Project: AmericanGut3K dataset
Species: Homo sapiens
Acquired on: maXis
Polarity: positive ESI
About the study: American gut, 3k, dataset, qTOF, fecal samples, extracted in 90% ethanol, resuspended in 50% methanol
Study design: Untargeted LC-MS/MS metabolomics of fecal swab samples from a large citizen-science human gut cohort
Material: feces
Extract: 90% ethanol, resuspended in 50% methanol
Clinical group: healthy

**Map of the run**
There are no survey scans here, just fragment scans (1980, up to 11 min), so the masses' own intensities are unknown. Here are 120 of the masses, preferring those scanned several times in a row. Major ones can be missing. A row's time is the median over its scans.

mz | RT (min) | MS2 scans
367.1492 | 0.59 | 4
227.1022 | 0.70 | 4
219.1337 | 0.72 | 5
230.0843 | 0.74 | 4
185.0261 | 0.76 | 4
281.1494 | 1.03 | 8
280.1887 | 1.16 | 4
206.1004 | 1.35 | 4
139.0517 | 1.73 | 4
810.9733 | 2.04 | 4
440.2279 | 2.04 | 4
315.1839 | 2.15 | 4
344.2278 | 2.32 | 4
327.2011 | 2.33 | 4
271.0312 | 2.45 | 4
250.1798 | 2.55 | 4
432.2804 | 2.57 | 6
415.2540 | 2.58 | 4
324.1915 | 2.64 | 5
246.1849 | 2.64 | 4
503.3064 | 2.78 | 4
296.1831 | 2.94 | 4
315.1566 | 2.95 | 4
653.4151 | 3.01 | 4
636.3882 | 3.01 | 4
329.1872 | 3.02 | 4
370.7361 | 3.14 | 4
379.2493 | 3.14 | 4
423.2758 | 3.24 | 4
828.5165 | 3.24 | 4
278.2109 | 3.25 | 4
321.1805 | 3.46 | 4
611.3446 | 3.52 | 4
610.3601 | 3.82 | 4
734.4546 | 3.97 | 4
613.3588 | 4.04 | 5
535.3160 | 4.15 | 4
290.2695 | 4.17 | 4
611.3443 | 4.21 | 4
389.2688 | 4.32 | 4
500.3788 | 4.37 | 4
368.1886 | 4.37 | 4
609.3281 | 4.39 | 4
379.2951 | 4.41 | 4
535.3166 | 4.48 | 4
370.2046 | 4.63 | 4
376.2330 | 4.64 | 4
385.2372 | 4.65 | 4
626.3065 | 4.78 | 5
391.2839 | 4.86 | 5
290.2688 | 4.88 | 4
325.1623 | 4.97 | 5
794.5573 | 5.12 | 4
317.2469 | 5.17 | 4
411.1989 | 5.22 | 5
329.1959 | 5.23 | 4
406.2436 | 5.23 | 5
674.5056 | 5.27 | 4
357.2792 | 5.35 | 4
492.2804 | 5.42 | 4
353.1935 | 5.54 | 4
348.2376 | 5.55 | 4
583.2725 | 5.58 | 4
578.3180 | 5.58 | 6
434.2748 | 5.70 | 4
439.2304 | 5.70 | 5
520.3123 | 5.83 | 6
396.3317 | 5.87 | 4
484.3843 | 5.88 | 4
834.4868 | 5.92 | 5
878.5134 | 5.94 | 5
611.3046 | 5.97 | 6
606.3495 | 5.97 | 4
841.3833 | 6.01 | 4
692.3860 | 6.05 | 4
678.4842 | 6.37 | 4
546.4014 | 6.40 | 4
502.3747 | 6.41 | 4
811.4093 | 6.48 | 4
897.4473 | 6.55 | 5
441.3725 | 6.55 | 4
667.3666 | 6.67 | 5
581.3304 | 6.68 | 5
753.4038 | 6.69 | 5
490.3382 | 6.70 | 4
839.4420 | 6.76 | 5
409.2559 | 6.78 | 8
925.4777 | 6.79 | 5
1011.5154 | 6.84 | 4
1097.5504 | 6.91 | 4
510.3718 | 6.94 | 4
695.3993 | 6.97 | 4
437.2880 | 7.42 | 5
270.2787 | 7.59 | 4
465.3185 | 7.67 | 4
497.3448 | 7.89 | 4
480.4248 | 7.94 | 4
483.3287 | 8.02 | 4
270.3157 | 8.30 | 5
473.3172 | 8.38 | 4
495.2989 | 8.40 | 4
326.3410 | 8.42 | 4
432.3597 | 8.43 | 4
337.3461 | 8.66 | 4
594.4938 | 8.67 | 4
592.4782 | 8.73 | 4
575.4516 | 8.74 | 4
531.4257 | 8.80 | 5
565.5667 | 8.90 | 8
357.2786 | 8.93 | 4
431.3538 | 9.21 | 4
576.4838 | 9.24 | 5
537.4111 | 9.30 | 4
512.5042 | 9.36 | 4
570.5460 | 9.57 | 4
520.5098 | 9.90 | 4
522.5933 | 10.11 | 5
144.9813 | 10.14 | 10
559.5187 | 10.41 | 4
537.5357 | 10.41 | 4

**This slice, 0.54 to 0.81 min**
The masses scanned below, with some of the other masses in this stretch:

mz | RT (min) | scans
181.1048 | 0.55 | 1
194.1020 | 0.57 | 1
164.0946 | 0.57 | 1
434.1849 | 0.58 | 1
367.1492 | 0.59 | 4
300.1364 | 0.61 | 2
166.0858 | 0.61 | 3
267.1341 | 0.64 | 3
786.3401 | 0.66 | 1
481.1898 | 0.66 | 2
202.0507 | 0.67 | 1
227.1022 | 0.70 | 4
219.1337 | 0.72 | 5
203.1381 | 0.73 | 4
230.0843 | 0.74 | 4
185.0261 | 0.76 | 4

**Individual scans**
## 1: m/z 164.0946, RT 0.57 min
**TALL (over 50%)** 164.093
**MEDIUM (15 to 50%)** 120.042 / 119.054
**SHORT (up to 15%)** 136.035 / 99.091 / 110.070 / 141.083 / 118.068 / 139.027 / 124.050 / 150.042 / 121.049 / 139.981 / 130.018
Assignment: Low-mass fragments fit 99.091 C5H11N2+.

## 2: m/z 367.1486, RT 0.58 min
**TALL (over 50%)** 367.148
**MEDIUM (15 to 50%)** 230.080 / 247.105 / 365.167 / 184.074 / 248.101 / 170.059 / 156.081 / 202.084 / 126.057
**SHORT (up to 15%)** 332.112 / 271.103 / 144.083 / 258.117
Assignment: Losses from the precursor: H2O + NH3 to 332.112.

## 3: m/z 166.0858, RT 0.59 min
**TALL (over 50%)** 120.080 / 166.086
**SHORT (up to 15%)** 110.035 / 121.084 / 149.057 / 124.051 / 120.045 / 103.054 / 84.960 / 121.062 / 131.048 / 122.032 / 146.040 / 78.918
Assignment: C9H11NO2, seen as [M+H]+; assigned to Phenylalanine, NC(Cc1ccccc1)C(=O)O. Class: Carboxylic acids and derivatives.
Peak assignments: 166.086 = C9H12NO2+ precursor; 120.080 = C8H10N+ phenylalanine immonium; 120.045 = C7H6NO+ loss of C2H6O
Ranked candidates for C9H11NO2 [M+H]+: Phenylalanine, NC(Cc1ccccc1)C(=O)O (0.91); other (0.09)

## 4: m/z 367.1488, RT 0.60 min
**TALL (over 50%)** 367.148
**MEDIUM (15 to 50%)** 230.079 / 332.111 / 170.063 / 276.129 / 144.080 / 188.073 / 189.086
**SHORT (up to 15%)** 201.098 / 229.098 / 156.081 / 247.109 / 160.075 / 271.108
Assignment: Tentative composition C17H23N2O7+. This spectrum alone may not be enough to confirm it.
Peak assignments: 367.148 = C17H23N2O7+ precursor; 332.111 = C17H18NO6+ loss of H2O + NH3; 271.108 = C15H15N2O3+; 230.079 = C13H12NO3+; 189.086 = C7H13N2O4+; 160.075 = C10H10NO+; 156.081 = C11H10N+; 144.080 = C10H10N+
Ranked candidates for C17H22N2O7 [M+H]+: Tryptophan 2-C-mannoside, NC(Cc1c(C2OC(CO)C(O)C(O)C2O)[nH]c2ccccc12)C(=O)O (0.29); 1-beta-D-Glucopyranosyl-L-tryptophan, NC(Cc1cn(C2OC(CO)C(O)C(O)C2O)c2ccccc12)C(=O)O (0.09); other (0.62)

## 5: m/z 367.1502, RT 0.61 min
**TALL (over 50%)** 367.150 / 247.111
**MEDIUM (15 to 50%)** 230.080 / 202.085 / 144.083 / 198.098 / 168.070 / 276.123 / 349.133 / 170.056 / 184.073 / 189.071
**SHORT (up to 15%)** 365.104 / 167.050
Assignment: Not annotated.

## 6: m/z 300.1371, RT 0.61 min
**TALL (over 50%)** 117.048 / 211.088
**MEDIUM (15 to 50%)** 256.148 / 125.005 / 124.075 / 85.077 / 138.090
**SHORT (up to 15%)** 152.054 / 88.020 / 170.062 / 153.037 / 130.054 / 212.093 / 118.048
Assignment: Ranked ion formulas (unconfirmed): C13H22N3O3S+ 0.56. Top candidate: [M+H]+ of C13H21N3O3S. Assuming C13H22N3O3S+: peaks explained: 256.148 C12H22N3OS+, 211.088 C10H15N2OS+, 170.062 C8H12NOS+, 153.037 C8H9OS+, 138.090 C8H12NO+, 125.005 C6H5OS+, 124.075 C7H10NO+, 117.048 C4H9N2S+, 88.020 C3H6NS+, 85.077 C4H9N2+.

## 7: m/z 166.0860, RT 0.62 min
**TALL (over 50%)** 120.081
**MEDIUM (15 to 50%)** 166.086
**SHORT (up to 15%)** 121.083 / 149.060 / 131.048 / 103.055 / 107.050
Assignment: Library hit: Phenylalanine; C9H11NO2; [M+H]+; NC(Cc1ccccc1)C(=O)O. Class: Organic acids and derivatives > Carboxylic acids and derivatives.
Peak assignments: 166.086 = C9H12NO2+ precursor; 149.060 = C9H9O2+ loss of NH3; 131.048 = C9H7O+ loss of H2O + NH3; 120.081 = C8H10N+ loss of CH2O2; 107.050 = C7H7O+ loss of C2H5NO; 103.055 = C8H7+ loss of CH5NO2

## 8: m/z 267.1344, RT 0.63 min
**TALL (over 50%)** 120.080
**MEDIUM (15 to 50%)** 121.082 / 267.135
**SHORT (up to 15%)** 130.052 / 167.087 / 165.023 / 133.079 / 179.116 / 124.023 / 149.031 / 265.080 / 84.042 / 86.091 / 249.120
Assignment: Ion C13H19N2O4+, likely [M+H]+ of C13H18N2O4; structure open. Class: Carboxylic acids and derivatives.
Peak assignments: 267.135 = C13H19N2O4+ precursor; 179.116 = C10H15N2O+ loss of C3H4O3; 130.052 = C8H6N2+•; 120.080 = C8H10N+

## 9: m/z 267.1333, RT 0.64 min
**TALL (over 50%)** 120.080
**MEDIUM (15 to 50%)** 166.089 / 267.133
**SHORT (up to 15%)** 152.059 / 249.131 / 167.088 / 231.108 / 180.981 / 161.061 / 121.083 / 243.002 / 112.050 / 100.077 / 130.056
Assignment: Tentative composition C13H19N2O4+. Class: Carboxylic acids and derivatives.
Peak assignments: 267.133 = C13H19N2O4+ precursor; 120.080 = C8H10N+

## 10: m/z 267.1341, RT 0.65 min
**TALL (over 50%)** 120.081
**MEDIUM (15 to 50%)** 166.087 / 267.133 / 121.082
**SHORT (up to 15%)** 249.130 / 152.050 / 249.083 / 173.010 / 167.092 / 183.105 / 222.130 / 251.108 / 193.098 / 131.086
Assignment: Tentative composition C13H19N2O4+. Class: Carboxylic acids and derivatives.
Peak assignments: 267.133 = C13H19N2O4+ precursor; 152.050 = C11H6N+; 120.081 = C8H10N+
Ranked candidates for C13H18N2O4 [M+H]+: H-Thr-Phe-OH, CC(O)C(N)C(=O)NC(Cc1ccccc1)C(=O)O (0.07); NCC(O)CC(=O)NC(Cc1ccccc1)C(=O)O (in silico) (0.05); other (0.88)

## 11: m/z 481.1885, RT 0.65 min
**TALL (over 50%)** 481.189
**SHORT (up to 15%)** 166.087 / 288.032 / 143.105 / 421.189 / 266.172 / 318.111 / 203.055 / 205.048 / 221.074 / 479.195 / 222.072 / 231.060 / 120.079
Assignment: Unknown.

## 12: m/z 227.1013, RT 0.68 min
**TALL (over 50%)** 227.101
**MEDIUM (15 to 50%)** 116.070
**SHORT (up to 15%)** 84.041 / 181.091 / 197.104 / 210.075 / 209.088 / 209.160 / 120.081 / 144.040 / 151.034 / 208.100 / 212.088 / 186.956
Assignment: Tentative composition C10H15N2O4+. This scan alone may not settle the call.

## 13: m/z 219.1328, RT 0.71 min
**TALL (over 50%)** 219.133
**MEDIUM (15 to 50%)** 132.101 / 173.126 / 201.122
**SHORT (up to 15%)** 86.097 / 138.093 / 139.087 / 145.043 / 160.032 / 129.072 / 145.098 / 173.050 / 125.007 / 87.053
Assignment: Ion C9H19N2O4+, likely [M+H]+ of C9H18N2O4; structure open. Class: Carboxylic acids and derivatives. This scan alone may not settle the call.
Peak assignments: 219.133 = C9H19N2O4+ precursor; 201.122 = C9H17N2O3+ loss of H2O; 139.087 = C7H11N2O+; 132.101 = C6H14NO2+ loss of C3H5NO2; 86.097 = C5H12N+
Ranked candidates for C9H18N2O4 [M+H]+: Serylleucine, CC(C)CC(NC(=O)C(N)CO)C(=O)O (0.19); CC(C)CC(NC(=O)C(O)CN)C(=O)O (0.06); other (0.75)

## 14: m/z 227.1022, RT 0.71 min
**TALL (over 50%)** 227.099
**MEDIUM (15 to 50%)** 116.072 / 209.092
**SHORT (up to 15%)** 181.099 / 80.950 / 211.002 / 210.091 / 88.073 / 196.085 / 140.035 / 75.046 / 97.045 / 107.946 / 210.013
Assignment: Losses from the precursor: H2O to 209.092. Low-mass fragments fit 140.035 C6H6NO3+.

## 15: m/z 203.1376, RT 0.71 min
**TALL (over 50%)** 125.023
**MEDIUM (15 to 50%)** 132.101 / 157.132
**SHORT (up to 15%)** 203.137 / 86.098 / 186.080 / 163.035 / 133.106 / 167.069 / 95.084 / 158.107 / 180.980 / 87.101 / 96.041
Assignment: Ion formula C9H19N2O3+; adduct and structure open. This scan alone may not settle the call. Some main peaks are unassigned, so the spectrum may be mixed.

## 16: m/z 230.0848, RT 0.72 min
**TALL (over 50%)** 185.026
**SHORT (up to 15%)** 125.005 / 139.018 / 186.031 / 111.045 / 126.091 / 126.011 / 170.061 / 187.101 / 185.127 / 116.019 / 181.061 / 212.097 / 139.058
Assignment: Tentative composition C10H16NO3S+. This spectrum alone may not be enough to confirm it.
Peak assignments: 185.026 = C8H9O3S+ loss of C2H7N; 126.091 = C7H12NO+; 125.005 = C6H5OS+; 111.045 = C6H7O2+

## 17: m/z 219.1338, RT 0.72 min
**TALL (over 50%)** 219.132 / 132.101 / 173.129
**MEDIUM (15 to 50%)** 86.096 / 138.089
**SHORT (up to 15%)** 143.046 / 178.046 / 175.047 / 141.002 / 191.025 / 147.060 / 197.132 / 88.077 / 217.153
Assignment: Tentatively Serylleucine, CC(C)CC(NC(=O)C(N)CO)C(=O)O or a related isomer (C9H18N2O4, [M+H]+). Class: Carboxylic acids and derivatives.
Peak assignments: 219.132 = C9H19N2O4+ precursor; 132.101 = C6H14NO2+ loss of C3H5NO2; 86.096 = C5H12N+
Ranked candidates for C9H18N2O4 [M+H]+: Serylleucine, CC(C)CC(NC(=O)C(N)CO)C(=O)O (0.31); CC(C)CC(NC(=O)C(O)CN)C(=O)O (0.11); CCC(C)C(NC(=O)CNCO)C(=O)O (in silico) (0.04); other (0.54)

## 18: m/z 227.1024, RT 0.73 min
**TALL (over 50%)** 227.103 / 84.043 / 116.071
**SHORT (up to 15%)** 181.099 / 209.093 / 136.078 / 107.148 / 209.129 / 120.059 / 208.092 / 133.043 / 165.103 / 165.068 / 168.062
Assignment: Ion C10H15N2O4+, likely [M+H]+ of C10H14N2O4; structure open.

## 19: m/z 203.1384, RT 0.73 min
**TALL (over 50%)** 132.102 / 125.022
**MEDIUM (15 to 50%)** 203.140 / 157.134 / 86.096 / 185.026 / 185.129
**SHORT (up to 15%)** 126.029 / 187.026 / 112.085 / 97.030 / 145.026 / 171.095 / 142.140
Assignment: Ion C9H19N2O3+, likely [M+H]+ of C9H18N2O3; structure open. Class: Carboxylic acids and derivatives.
Peak assignments: 203.140 = C9H19N2O3+ precursor; 185.129 = C9H17N2O2+ loss of H2O; 157.134 = C8H17N2O+ loss of CH2O2; 132.102 = C6H14NO2+ loss of C3H5NO; 86.096 = C5H12N+
Ranked candidates for C9H18N2O3 [M+H]+: Ala-Leu, CC(C)CC(NC(=O)C(C)N)C(=O)O (0.43); Ala-Ile, CCC(C)C(NC(=O)C(C)N)C(=O)O (0.23); H-Beta-Ala-Leu-OH, CC(C)CC(NC(=O)CCN)C(=O)O (0.05); other (0.29)

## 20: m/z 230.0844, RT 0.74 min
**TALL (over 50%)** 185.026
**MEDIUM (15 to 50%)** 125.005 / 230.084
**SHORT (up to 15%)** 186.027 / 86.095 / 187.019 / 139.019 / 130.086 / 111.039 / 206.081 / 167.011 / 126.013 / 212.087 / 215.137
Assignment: Tentative composition C10H16NO3S+.
Peak assignments: 230.084 = C10H16NO3S+ precursor; 185.026 = C8H9O3S+ loss of C2H7N; 125.005 = C6H5OS+

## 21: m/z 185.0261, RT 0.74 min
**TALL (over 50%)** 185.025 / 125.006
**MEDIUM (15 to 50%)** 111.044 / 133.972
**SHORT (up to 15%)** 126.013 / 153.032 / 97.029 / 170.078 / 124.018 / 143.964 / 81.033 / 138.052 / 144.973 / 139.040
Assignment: Ranked ion formulas (unconfirmed): C8H9O3S+ 0.74. Top candidate: [M+H]+ of C8H8O3S. Assuming C8H9O3S+: fragments: 125.006 C6H5OS+, 111.044 C6H7O2+, 97.029 C5H5O2+, 81.033 C5H5O+.

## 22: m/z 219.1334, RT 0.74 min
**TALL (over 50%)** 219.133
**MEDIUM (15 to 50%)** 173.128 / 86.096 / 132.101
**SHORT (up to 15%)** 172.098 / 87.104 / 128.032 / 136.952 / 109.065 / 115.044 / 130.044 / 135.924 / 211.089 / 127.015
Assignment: Tentatively Serylleucine, CC(C)CC(NC(=O)C(N)CO)C(=O)O or a related isomer (C9H18N2O4, [M+H]+). Class: Carboxylic acids and derivatives.
Peak assignments: 219.133 = C9H19N2O4+ precursor; 173.128 = C8H17N2O2+ loss of CH2O2; 132.101 = C6H14NO2+ loss of C3H5NO2; 109.065 = C7H9O+; 86.096 = C5H12N+
Ranked candidates for C9H18N2O4 [M+H]+: Serylleucine, CC(C)CC(NC(=O)C(N)CO)C(=O)O (0.21); CC(C)CC(NC(=O)C(O)CN)C(=O)O (0.10); other (0.69)

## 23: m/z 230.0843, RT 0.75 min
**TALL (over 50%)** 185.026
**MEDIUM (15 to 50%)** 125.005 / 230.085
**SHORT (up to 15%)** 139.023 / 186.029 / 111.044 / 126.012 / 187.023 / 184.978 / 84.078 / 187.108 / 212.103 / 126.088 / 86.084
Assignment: Tentative composition C10H16NO3S+.
Peak assignments: 230.085 = C10H16NO3S+ precursor; 185.026 = C8H9O3S+ loss of C2H7N; 125.005 = C6H5OS+

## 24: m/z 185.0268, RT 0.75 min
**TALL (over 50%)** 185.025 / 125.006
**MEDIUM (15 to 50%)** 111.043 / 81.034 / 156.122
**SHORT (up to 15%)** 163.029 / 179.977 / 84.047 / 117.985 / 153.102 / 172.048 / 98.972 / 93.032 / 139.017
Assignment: Tentative composition C8H9O3S+.

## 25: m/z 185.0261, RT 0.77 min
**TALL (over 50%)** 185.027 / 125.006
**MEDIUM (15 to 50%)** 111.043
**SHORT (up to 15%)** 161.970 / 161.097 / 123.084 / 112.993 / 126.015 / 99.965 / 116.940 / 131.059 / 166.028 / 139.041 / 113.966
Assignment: Tentative composition C8H9O3S+.
Peak assignments: 185.027 = C8H9O3S+ precursor; 125.006 = C6H5OS+ loss of C2H4O2; 111.043 = C6H7O2+ loss of C2H2OS

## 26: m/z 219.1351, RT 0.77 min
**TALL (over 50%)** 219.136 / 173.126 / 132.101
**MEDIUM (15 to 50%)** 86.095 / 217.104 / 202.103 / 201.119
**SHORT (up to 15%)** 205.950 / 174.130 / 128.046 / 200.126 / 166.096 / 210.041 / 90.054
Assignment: Ion C9H19N2O4+, likely [M+H]+ of C9H18N2O4; structure open.

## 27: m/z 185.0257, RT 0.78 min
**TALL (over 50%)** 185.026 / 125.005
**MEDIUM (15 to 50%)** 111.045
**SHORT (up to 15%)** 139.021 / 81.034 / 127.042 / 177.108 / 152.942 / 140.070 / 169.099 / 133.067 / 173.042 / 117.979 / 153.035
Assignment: Ranked ion formulas (unconfirmed): C8H9O3S+ 0.62. Top candidate: [M+H]+ of C8H8O3S. Assuming C8H9O3S+: fragment formulas: 139.021 C7H7OS+, 125.005 C6H5OS+, 111.045 C6H7O2+, 81.034 C5H5O+. Losses from the precursor: CH2O2 to 139.021, C2H4O2 to 125.005.

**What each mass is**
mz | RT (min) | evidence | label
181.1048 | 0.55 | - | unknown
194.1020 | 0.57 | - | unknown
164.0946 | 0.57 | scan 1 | unknown
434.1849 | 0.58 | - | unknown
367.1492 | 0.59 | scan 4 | tentatively C17H23N2O7+
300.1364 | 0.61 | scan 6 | unknown
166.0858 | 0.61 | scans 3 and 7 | Phenylalanine, C9H11NO2 [M+H]+
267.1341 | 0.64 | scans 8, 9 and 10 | probably C13H18N2O4 [M+H]+
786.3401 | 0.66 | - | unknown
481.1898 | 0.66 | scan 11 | unknown
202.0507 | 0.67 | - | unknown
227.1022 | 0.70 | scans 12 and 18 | probably C10H14N2O4 [M+H]+
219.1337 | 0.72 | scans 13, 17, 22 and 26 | tentatively Serylleucine or an isomer, C9H18N2O4 [M+H]+
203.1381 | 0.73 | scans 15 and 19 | probably C9H18N2O3 [M+H]+
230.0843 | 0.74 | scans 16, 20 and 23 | tentatively C10H16NO3S+
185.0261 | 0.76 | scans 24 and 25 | tentatively C8H9O3S+